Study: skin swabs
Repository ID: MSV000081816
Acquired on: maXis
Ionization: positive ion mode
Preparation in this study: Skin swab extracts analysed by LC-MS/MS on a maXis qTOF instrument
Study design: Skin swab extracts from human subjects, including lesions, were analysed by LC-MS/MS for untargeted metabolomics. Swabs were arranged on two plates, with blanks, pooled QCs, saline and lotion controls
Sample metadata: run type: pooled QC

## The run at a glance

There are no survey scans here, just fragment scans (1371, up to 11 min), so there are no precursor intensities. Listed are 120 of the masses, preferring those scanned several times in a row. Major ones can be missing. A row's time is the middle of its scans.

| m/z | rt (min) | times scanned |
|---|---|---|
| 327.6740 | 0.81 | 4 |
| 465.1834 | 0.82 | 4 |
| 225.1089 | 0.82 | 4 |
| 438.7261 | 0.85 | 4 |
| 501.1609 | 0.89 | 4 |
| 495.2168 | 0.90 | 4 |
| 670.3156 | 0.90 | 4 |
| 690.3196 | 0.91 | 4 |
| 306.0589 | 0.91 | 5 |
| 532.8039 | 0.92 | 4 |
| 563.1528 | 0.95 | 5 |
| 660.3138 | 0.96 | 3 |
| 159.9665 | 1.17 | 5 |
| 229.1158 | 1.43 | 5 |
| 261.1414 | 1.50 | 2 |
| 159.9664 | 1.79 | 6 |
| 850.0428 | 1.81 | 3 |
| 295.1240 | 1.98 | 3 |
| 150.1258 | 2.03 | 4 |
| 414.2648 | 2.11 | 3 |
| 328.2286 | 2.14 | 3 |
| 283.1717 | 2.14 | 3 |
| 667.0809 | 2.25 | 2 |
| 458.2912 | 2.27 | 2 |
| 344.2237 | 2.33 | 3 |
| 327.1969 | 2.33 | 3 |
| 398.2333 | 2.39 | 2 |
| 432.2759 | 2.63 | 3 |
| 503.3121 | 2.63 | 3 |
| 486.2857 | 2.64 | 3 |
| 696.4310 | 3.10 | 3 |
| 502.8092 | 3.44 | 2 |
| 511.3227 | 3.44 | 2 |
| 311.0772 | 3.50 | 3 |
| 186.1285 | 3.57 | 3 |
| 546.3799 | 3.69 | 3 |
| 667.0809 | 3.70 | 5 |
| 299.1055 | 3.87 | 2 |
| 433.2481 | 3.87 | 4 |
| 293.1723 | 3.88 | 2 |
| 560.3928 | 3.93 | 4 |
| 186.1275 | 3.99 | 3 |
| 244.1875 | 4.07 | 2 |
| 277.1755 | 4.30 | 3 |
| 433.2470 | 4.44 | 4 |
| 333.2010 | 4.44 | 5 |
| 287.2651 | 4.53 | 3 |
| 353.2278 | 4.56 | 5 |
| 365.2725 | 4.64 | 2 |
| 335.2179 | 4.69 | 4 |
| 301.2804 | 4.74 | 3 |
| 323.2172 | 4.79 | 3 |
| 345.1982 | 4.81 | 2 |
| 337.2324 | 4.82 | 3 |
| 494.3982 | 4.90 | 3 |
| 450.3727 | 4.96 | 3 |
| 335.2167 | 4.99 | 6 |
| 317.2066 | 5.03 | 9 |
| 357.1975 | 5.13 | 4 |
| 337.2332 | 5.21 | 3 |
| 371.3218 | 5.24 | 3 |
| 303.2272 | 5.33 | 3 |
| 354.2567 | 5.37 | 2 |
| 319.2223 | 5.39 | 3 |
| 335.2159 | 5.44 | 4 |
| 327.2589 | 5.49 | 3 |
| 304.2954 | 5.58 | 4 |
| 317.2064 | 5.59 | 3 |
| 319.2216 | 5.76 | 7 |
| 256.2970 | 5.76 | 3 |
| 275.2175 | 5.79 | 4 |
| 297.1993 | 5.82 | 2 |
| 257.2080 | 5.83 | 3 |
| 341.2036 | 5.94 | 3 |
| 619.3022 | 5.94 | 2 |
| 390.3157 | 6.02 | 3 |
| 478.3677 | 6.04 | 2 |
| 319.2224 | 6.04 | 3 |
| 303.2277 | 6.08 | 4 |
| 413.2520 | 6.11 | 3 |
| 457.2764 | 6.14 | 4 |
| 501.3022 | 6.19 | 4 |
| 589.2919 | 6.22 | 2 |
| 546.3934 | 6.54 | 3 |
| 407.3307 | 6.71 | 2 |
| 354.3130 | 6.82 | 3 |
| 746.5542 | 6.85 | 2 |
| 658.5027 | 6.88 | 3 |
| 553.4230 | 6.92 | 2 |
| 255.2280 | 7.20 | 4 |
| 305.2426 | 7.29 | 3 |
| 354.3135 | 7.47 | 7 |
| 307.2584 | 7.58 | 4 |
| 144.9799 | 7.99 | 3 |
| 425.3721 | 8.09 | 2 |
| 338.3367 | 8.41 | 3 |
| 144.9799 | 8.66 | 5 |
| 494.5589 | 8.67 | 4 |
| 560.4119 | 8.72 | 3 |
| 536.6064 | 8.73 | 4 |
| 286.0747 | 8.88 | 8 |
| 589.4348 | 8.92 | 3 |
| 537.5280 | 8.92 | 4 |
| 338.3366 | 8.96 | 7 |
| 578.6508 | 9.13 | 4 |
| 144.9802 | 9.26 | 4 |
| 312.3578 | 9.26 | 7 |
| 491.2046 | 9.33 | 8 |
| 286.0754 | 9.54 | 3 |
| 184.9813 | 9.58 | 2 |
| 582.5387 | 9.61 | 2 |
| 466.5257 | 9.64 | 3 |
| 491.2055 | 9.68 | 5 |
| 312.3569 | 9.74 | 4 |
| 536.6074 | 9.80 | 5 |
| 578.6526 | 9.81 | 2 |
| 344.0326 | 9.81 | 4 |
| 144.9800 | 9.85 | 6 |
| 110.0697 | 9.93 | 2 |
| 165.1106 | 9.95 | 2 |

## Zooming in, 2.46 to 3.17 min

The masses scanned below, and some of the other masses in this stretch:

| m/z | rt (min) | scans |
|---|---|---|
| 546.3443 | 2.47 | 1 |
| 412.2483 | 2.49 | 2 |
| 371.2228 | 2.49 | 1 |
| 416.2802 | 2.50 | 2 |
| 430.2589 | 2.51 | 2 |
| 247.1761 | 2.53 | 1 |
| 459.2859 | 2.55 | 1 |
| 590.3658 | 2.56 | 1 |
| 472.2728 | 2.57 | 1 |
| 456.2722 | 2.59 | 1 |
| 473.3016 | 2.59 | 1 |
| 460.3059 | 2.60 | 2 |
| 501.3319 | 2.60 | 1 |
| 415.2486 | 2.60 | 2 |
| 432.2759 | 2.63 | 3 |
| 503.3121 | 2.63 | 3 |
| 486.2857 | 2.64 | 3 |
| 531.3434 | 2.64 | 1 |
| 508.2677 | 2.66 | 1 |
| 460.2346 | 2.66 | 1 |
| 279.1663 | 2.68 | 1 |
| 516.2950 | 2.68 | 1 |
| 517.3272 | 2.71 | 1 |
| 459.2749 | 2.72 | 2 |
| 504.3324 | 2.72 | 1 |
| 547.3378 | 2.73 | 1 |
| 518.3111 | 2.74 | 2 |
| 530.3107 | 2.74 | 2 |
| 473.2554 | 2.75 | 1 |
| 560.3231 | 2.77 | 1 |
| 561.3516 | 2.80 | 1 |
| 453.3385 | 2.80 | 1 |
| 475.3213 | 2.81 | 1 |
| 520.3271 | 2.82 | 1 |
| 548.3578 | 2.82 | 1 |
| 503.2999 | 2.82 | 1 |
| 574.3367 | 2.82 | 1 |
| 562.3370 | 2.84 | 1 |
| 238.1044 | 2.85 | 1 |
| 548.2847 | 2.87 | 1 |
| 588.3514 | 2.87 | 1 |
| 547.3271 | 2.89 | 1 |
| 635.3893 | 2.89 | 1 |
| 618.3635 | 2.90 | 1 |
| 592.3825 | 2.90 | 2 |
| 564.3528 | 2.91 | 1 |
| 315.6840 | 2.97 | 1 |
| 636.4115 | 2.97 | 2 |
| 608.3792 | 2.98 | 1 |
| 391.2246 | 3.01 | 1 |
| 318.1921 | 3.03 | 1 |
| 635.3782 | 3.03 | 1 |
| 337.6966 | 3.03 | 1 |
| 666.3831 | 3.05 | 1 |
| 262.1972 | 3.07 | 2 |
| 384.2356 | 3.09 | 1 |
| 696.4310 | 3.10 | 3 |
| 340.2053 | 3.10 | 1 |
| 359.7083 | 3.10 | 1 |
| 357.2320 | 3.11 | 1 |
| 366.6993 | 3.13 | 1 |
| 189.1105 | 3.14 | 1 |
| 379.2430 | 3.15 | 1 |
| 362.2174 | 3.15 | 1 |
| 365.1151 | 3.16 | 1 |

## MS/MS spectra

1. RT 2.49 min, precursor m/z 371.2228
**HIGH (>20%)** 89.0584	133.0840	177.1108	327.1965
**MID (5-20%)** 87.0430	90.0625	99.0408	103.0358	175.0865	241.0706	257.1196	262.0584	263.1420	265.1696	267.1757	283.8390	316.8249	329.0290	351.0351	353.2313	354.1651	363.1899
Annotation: The ion is C16H35O9+. A better scan would help confirm this.
Annotated peaks:
87.0430 C4H7O2+
89.0584 C4H9O2+
133.0840 C6H13O3+
177.1108 C8H17O4+ (C8H18O5 lost)

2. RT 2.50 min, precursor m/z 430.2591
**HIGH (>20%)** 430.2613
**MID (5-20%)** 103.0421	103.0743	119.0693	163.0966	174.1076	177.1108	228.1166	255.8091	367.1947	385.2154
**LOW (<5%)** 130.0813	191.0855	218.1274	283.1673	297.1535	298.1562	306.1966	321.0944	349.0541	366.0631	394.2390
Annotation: Precursor loses 2 H2O to 394.2390. Small ions: 119.0693 C5H11O3+. Formula: undetermined. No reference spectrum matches.

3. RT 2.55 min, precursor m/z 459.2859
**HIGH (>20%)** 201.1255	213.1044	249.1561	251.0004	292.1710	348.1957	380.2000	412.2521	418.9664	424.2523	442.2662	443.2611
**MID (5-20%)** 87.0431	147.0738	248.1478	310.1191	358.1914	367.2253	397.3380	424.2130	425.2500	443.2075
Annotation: Precursor loses H2O + NH3 to 424.2523. Small ions: 87.0431 C4H7O2+. Formula: undetermined. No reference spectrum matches.

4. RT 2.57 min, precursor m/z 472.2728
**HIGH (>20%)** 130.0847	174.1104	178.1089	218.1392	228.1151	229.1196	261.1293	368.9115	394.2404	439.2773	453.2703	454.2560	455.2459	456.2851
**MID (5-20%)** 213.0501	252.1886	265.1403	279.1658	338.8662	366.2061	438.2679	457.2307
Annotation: Precursor loses NH3 to 455.2459. Tentative formulas, best first: C20H42NO11+ 0.32. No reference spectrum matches.

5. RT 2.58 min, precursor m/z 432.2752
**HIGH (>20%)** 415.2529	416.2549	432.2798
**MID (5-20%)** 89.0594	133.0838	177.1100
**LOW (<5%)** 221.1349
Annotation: Tentatively Nonaethylene glycol, OCCOCCOCCOCCOCCOCCOCCOCCOCCO (C18H38O10, [M+NH4]+).
Annotated peaks:
89.0594 C4H9O2+
133.0838 C6H13O3+
177.1100 C8H17O4+
415.2529 C18H39O10+ (NH3 lost)
432.2798 C18H42NO10+ (precursor)
Possible structures for C18H38O10 [M+NH4]+ (probability):
Nonaethylene glycol, OCCOCCOCCOCCOCCOCCOCCOCCOCCO 0.65
none of these 0.35

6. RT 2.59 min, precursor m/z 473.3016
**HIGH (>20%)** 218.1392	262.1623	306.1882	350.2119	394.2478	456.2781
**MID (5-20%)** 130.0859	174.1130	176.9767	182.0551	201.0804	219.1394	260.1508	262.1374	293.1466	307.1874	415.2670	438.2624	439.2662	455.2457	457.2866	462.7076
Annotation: Tentative composition C20H45N2O10+. Another ion of the same compound would help confirm this.
Annotated peaks:
130.0859 C6H12NO2+
174.1130 C8H16NO3+
218.1392 C10H20NO4+
219.1394 C14H19O2+
260.1508 C12H22NO5+
415.2670 C17H39N2O9+ (C3H6O lost)
439.2662 C19H39N2O9+
456.2781 C20H42NO10+ (NH3 lost)

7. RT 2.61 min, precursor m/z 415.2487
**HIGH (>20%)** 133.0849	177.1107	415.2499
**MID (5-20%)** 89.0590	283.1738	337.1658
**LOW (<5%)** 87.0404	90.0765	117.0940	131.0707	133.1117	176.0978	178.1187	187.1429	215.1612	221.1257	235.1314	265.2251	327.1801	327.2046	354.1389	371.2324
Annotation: Comes out with scan 5, and together they fit one molecule, C18H38O10, as [M+NH4]+ there and [M+H]+ here. Likely Nonaethylene glycol, OCCOCCOCCOCCOCCOCCOCCOCCOCCO (C18H38O10, [M+H]+). A better scan would help confirm this.
Annotated peaks:
89.0590 C4H9O2+
131.0707 C6H11O3+
133.0849 C6H13O3+
177.1107 C8H17O4+
283.1738 C12H27O7+ (C6H12O3 lost)
327.1801 C17H27O6+
327.2046 C14H31O8+ (C4H8O2 lost)
415.2499 C18H39O10+ (precursor)
Possible structures for C18H38O10 [M+H]+ (probability):
Nonaethylene glycol, OCCOCCOCCOCCOCCOCCOCCOCCOCCO 0.74
OCCOCCOCCOCC(COCCO)COCCOCCOCCO 0.06
none of these 0.20

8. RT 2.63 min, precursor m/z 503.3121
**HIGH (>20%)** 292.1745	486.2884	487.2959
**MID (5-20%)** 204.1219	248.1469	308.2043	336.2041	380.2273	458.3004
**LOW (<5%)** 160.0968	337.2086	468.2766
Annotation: Tentative composition C22H47O12+. A better scan would help confirm this.

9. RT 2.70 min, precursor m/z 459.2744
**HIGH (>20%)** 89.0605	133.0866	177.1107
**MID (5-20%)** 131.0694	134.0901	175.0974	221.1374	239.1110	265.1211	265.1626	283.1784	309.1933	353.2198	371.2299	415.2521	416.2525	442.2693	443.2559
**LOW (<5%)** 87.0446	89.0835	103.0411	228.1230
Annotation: Likely decaethylene glycol, OCCOCCOCCOCCOCCOCCOCCOCCOCCOCCO (C20H42O11, [M+H]+). Likely class: Organooxygen compounds. A better scan would help confirm this.
Annotated peaks:
87.0446 C4H7O2+
89.0605 C4H9O2+
131.0694 C6H11O3+
133.0866 C6H13O3+
175.0974 C8H15O4+
177.1107 C8H17O4+
221.1374 C10H21O5+
239.1110 C9H19O7+
265.1626 C12H25O6+ (C8H18O5 lost)
309.1933 C14H29O7+ (C6H14O4 lost)
353.2198 C16H33O8+ (C4H10O3 lost)
371.2299 C16H35O9+ (C4H8O2 lost)
415.2521 C18H39O10+ (C2H4O lost)
Possible structures for C20H42O11 [M+H]+ (probability):
decaethylene glycol, OCCOCCOCCOCCOCCOCCOCCOCCOCCOCCO 0.75
none of these 0.25

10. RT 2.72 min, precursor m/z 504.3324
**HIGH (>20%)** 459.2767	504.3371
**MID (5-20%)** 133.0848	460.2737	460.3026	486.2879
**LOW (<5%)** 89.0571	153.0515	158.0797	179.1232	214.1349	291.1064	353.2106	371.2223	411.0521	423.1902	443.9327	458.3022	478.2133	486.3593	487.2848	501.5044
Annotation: Precursor loses C2H7N to 459.2767. Formula: undetermined. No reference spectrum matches.

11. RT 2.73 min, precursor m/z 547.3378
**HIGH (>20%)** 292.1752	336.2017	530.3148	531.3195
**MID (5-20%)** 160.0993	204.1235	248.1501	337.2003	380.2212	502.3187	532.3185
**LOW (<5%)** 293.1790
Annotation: Tentative composition C24H51O13+. A better scan would help confirm this.

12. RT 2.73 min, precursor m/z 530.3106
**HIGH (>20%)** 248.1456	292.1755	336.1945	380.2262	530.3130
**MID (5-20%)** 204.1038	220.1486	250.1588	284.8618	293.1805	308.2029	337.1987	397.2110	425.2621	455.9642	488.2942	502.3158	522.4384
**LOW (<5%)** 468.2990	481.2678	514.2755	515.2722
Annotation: Precursor loses CO to 502.3158. Formula: undetermined. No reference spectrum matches.

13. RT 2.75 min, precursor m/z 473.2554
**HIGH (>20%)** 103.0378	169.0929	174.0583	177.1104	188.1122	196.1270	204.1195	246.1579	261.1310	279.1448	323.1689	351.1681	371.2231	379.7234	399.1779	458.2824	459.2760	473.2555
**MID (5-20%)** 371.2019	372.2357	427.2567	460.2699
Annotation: Tentative composition C20H41O12+. A better scan would help confirm this. Some main peaks are unassigned, so the spectrum may be mixed.

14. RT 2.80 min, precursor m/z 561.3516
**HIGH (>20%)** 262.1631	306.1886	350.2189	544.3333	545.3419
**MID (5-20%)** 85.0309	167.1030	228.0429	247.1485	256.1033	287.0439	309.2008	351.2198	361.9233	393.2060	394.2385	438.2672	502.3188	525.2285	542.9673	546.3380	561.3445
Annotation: Tentative composition C24H53N2O12+. A better scan would help confirm this.
Annotated peaks:
167.1030 C5H15N2O4+
247.1485 C19H19+
256.1033 C8H18NO8+
262.1631 C12H24NO5+
306.1886 C14H28NO6+
309.2008 C13H29N2O6+
502.3188 C22H48NO11+ (C2H5NO lost)
544.3333 C24H50NO12+ (NH3 lost)

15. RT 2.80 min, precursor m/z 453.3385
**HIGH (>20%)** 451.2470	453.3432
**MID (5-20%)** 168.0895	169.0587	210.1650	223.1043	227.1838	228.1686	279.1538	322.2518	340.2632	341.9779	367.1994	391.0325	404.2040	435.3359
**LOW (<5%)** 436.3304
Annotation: Tentative composition C24H45N4O4+. A better scan would help confirm this.

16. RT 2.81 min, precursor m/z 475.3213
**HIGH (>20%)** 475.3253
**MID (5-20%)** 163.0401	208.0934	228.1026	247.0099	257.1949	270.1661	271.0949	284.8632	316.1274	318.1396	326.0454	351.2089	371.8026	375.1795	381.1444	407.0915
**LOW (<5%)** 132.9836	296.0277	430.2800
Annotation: Tentative composition C24H44N4NaO4+. Another ion of the same compound would help confirm this.

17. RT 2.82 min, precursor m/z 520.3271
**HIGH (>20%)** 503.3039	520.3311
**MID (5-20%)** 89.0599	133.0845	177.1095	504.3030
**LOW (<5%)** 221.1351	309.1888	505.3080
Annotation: Tentative composition C22H50NO12+. Another ion of the same compound would help confirm this.
Annotated peaks:
89.0599 C4H9O2+
133.0845 C6H13O3+
503.3039 C22H47O12+ (NH3 lost)
504.3030 C21H46NO12+ (CH4 lost)
520.3311 C22H50NO12+ (precursor)

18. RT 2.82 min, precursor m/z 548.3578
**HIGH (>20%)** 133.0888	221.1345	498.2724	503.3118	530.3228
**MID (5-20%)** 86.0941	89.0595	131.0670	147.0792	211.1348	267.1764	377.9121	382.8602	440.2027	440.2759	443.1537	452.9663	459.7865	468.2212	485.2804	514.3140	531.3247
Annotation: Tentative composition C24H54NO12+. A better scan would help confirm this.

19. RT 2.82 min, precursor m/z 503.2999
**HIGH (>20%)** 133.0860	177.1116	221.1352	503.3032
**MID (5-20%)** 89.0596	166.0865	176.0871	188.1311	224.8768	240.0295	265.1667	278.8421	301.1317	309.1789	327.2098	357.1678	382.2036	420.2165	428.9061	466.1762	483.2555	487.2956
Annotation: Likely undecaethylene glycol, OCCOCCOCCOCCOCCOCCOCCOCCOCCOCCOCCO (C22H46O12, [M+H]+). Likely class: Organooxygen compounds. A better scan would help confirm this.
Annotated peaks:
89.0596 C4H9O2+
133.0860 C6H13O3+
177.1116 C8H17O4+
265.1667 C12H25O6+
503.3032 C22H47O12+ (precursor)
Possible structures for C22H46O12 [M+H]+ (probability):
undecaethylene glycol, OCCOCCOCCOCCOCCOCCOCCOCCOCCOCCOCCO 0.77
none of these 0.23

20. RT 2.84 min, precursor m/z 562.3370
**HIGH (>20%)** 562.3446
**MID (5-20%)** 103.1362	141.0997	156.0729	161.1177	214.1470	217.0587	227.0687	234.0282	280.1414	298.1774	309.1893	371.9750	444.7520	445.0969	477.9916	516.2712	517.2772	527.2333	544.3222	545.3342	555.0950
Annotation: Precursor loses H2O to 544.3222, C2H7N to 517.2772. Formula: undetermined. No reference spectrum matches.

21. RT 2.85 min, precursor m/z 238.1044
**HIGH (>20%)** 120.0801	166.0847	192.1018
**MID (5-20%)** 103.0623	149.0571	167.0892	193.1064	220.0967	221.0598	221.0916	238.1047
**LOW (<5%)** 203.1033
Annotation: [M+H]+ of C12H15NO4; a weak lead is N-lactoyl-phenylalanine, CC(O)C(=O)NC(Cc1ccccc1)C(=O)O or something close to it. Likely class: Carboxylic acids and derivatives.
Annotated peaks:
120.0801 C8H10N+ (C4H6O4 lost)
166.0847 C9H12NO2+ (C3H4O2 lost)
192.1018 C11H14NO2+ (CH2O2 lost)
220.0967 C12H14NO3+ (H2O lost)
238.1047 C12H16NO4+ (precursor)
Possible structures for C12H15NO4 [M+H]+ (probability):
N-lactoyl-phenylalanine, CC(O)C(=O)NC(Cc1ccccc1)C(=O)O 0.31
3-hydroxypropionyl phenylalanine, O=C(CCO)NC(Cc1ccccc1)C(=O)O 0.06
none of these 0.63

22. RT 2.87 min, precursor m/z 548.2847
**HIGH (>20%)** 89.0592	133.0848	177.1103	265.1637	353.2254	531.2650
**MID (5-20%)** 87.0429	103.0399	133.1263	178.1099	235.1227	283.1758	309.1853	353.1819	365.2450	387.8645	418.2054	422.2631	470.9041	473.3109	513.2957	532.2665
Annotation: Small ions: 89.0592 C4H9O2+, 87.0429 C4H7O2+. Often a marker: 89.0592 (polyethylene glycol unit); isomers are possible. Formula: undetermined. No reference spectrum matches.

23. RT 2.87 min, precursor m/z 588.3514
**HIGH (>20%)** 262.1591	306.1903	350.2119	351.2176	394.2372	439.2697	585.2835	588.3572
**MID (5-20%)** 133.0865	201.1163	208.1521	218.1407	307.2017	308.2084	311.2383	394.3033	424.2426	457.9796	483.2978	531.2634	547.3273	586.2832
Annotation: Tentative composition C26H54NO13+. Another ion of the same compound would help confirm this.
Annotated peaks:
133.0865 C6H13O3+
208.1521 C9H22NO4+
218.1407 C10H20NO4+
262.1591 C19H20N+
306.1903 C14H28NO6+
307.2017 C22H27O+
308.2084 C14H30NO6+
311.2383 C22H31O+
439.2697 C24H39O7+
547.3273 C24H51O13+ (C2H3N lost)
588.3572 C26H54NO13+ (precursor)

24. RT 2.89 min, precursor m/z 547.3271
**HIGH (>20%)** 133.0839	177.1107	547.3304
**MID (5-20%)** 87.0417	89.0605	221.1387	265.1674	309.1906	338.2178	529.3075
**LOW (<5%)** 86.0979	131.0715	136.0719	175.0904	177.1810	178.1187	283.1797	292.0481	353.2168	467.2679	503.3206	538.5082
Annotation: Tentatively dodecaethylene glycol, OCCOCCOCCOCCOCCOCCOCCOCCOCCOCCOCCOCCO (C24H50O13, [M+H]+). A better scan would help confirm this.
Annotated peaks:
89.0605 C4H9O2+
131.0715 C6H11O3+
133.0839 C6H13O3+
177.1107 C8H17O4+
221.1387 C10H21O5+
265.1674 C12H25O6+
309.1906 C14H29O7+
353.2168 C16H33O8+ (C8H18O5 lost)
547.3304 C24H51O13+ (precursor)
Possible structures for C24H50O13 [M+H]+ (probability):
dodecaethylene glycol, OCCOCCOCCOCCOCCOCCOCCOCCOCCOCCOCCOCCO 0.55
OCCOCCOCCOCCOCCOCCCCOCCOCCOCCOCCOCCOO 0.09
COC(COCCOCCOCCOCCOCCOCCOCCOCCOCCOCCO)OC 0.03
none of these 0.33

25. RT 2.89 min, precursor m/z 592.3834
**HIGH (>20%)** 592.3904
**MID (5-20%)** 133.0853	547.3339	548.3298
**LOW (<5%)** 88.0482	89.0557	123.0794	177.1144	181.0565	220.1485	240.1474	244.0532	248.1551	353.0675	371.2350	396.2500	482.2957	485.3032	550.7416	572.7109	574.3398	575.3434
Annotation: Tentative composition C26H58NO13+. A better scan would help confirm this.
Annotated peaks:
123.0794 C8H11O+
133.0853 C6H13O3+
547.3339 C24H51O13+ (C2H7N lost)
548.3298 C23H50NO13+ (C3H8 lost)
592.3904 C26H58NO13+ (precursor)

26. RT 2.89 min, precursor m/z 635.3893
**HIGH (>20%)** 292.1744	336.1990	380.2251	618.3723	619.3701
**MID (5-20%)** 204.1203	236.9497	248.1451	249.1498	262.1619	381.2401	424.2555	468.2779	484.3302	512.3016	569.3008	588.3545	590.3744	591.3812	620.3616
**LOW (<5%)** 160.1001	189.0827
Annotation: Tentative composition C28H59O15+. A better scan would help confirm this.

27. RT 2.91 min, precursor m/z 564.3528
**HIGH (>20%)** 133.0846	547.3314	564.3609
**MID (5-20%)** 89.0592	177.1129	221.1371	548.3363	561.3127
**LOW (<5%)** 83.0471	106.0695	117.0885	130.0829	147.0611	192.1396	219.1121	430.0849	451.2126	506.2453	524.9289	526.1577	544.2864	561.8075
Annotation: Elutes with scan 24, and the two masses fit one molecule, C24H50O13, as [M+H]+ there and [M+NH4]+ here. Likely dodecaethylene glycol, OCCOCCOCCOCCOCCOCCOCCOCCOCCOCCOCCOCCO (C24H50O13, [M+NH4]+).
Annotated peaks:
83.0471 C5H7O+
89.0592 C4H9O2+
133.0846 C6H13O3+
177.1129 C8H17O4+
192.1396 C12H18NO+
221.1371 C10H21O5+
547.3314 C24H51O13+ (NH3 lost)
564.3609 C24H54NO13+ (precursor)
Possible structures for C24H50O13 [M+NH4]+ (probability):
dodecaethylene glycol, OCCOCCOCCOCCOCCOCCOCCOCCOCCOCCOCCOCCO 0.85
none of these 0.15

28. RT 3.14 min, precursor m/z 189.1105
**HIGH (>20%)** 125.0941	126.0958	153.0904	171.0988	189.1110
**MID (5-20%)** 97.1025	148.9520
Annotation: Neutral formula C9H16O4 ([M+H]+); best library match Azelaic acid, SMILES O=C(O)CCCCCCCC(=O)O. Belongs to Lipids and lipid-like molecules > Fatty Acyls.
Annotated peaks:
97.1025 C7H13+ (C2H4O4 lost)
125.0941 C8H13O+ (CH2O2 + H2O lost)
153.0904 C9H13O2+ (2 H2O lost)
189.1110 C9H17O4+ (precursor)

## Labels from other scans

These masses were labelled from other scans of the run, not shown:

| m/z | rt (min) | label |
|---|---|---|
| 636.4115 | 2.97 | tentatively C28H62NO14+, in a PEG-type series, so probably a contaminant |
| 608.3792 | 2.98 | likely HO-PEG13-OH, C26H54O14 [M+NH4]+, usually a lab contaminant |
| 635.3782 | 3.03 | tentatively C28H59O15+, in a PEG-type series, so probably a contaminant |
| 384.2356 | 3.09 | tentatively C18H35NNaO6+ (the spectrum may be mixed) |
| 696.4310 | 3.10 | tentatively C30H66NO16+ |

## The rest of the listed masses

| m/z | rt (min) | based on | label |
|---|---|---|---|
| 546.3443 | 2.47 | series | probably an ethoxylated polymer, one of a series 44.026 Da apart in neutral mass |
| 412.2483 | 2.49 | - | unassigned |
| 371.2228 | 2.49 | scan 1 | probably C16H35O9+, in a PEG-type series, so probably a contaminant |
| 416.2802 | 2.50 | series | probably an ethoxylated polymer, one of a series 44.026 Da apart in neutral mass |
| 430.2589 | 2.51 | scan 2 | unassigned |
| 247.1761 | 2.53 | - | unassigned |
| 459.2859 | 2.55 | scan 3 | unassigned |
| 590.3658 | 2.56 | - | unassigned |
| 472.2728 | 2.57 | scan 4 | unassigned |
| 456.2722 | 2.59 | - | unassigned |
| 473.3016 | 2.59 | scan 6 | tentatively C20H45N2O10+ |
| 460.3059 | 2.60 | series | probably an ethoxylated polymer, one of a series 44.026 Da apart in neutral mass |
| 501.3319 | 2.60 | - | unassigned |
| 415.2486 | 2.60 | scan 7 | likely Nonaethylene glycol, C18H38O10 [M+H]+, usually a lab contaminant |
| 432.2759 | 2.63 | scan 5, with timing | probably [M+NH4]+ of the molecule that gives 415.2486 (likely Nonaethylene glycol), usually a lab contaminant |
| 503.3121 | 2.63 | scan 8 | tentatively C22H47O12+ |
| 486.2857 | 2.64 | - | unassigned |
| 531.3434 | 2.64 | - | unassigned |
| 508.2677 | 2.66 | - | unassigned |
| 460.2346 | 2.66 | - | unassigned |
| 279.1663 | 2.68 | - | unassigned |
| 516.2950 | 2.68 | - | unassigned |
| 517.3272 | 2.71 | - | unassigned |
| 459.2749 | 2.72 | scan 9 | likely decaethylene glycol, C20H42O11 [M+H]+, usually a lab contaminant |
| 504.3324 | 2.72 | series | probably an ethoxylated polymer, one of a series 44.026 Da apart in neutral mass |
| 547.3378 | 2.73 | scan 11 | tentatively C24H51O13+ |
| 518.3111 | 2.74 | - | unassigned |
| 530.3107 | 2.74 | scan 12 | unassigned |
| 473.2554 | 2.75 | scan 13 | tentatively C20H41O12+ (the spectrum may be mixed) |
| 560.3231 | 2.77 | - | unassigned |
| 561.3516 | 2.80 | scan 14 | tentatively C24H53N2O12+ |
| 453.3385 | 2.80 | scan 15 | tentatively C24H45N4O4+ |
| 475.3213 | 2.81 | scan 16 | tentatively C24H44N4NaO4+ |
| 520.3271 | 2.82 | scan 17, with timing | probably [M+NH4]+ of the molecule that gives 503.2999 (likely undecaethylene glycol), usually a lab contaminant |
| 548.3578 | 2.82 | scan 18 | tentatively C24H54NO12+, in a PEG-type series, so probably a contaminant |
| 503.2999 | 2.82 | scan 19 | likely undecaethylene glycol, C22H46O12 [M+H]+, usually a lab contaminant |
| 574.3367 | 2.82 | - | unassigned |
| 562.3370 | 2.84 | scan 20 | unassigned |
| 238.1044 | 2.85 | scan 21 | tentatively N-lactoyl-phenylalanine or an isomer, C12H15NO4 [M+H]+ |
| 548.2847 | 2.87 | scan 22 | unassigned |
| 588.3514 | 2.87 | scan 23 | tentatively C26H54NO13+ |
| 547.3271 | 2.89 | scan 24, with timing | probably [M+H]+ of the molecule that gives 564.3528 (likely dodecaethylene glycol), usually a lab contaminant |
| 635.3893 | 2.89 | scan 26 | tentatively C28H59O15+ |
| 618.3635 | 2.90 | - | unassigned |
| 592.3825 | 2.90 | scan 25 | tentatively C26H58NO13+, in a PEG-type series, so probably a contaminant |
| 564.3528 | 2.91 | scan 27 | likely dodecaethylene glycol, C24H50O13 [M+NH4]+, usually a lab contaminant |
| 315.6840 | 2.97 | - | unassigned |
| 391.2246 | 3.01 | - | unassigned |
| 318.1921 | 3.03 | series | probably an ethoxylated polymer, one of a series 44.026 Da apart in neutral mass |
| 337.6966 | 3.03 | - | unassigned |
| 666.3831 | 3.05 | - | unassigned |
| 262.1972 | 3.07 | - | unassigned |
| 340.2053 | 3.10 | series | probably an ethoxylated polymer, one of a series 44.026 Da apart in neutral mass |
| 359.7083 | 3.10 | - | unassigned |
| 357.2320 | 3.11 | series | probably an ethoxylated polymer, one of a series 44.026 Da apart in neutral mass |
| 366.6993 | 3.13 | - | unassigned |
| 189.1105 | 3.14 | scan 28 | putatively Azelaic acid, C9H16O4 [M+H]+ |
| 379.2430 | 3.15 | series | probably an ethoxylated polymer, one of a series 44.026 Da apart in neutral mass |
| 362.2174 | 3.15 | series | probably an ethoxylated polymer, one of a series 44.026 Da apart in neutral mass |
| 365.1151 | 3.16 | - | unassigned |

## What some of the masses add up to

- At 2.60 min, 2 masses probably come from one molecule, likely Nonaethylene glycol (C18H38O10), usually a lab contaminant: 415.2486 [M+H]+ and 432.2759 [M+NH4]+.
- At 2.82 min, 2 masses probably come from one molecule, likely undecaethylene glycol (C22H46O12), usually a lab contaminant: 503.2999 [M+H]+ and 520.3271 [M+NH4]+.
- At 2.91 min, 2 masses probably come from one molecule, likely dodecaethylene glycol (C24H50O13), usually a lab contaminant: 564.3528 [M+NH4]+ and 547.3271 [M+H]+.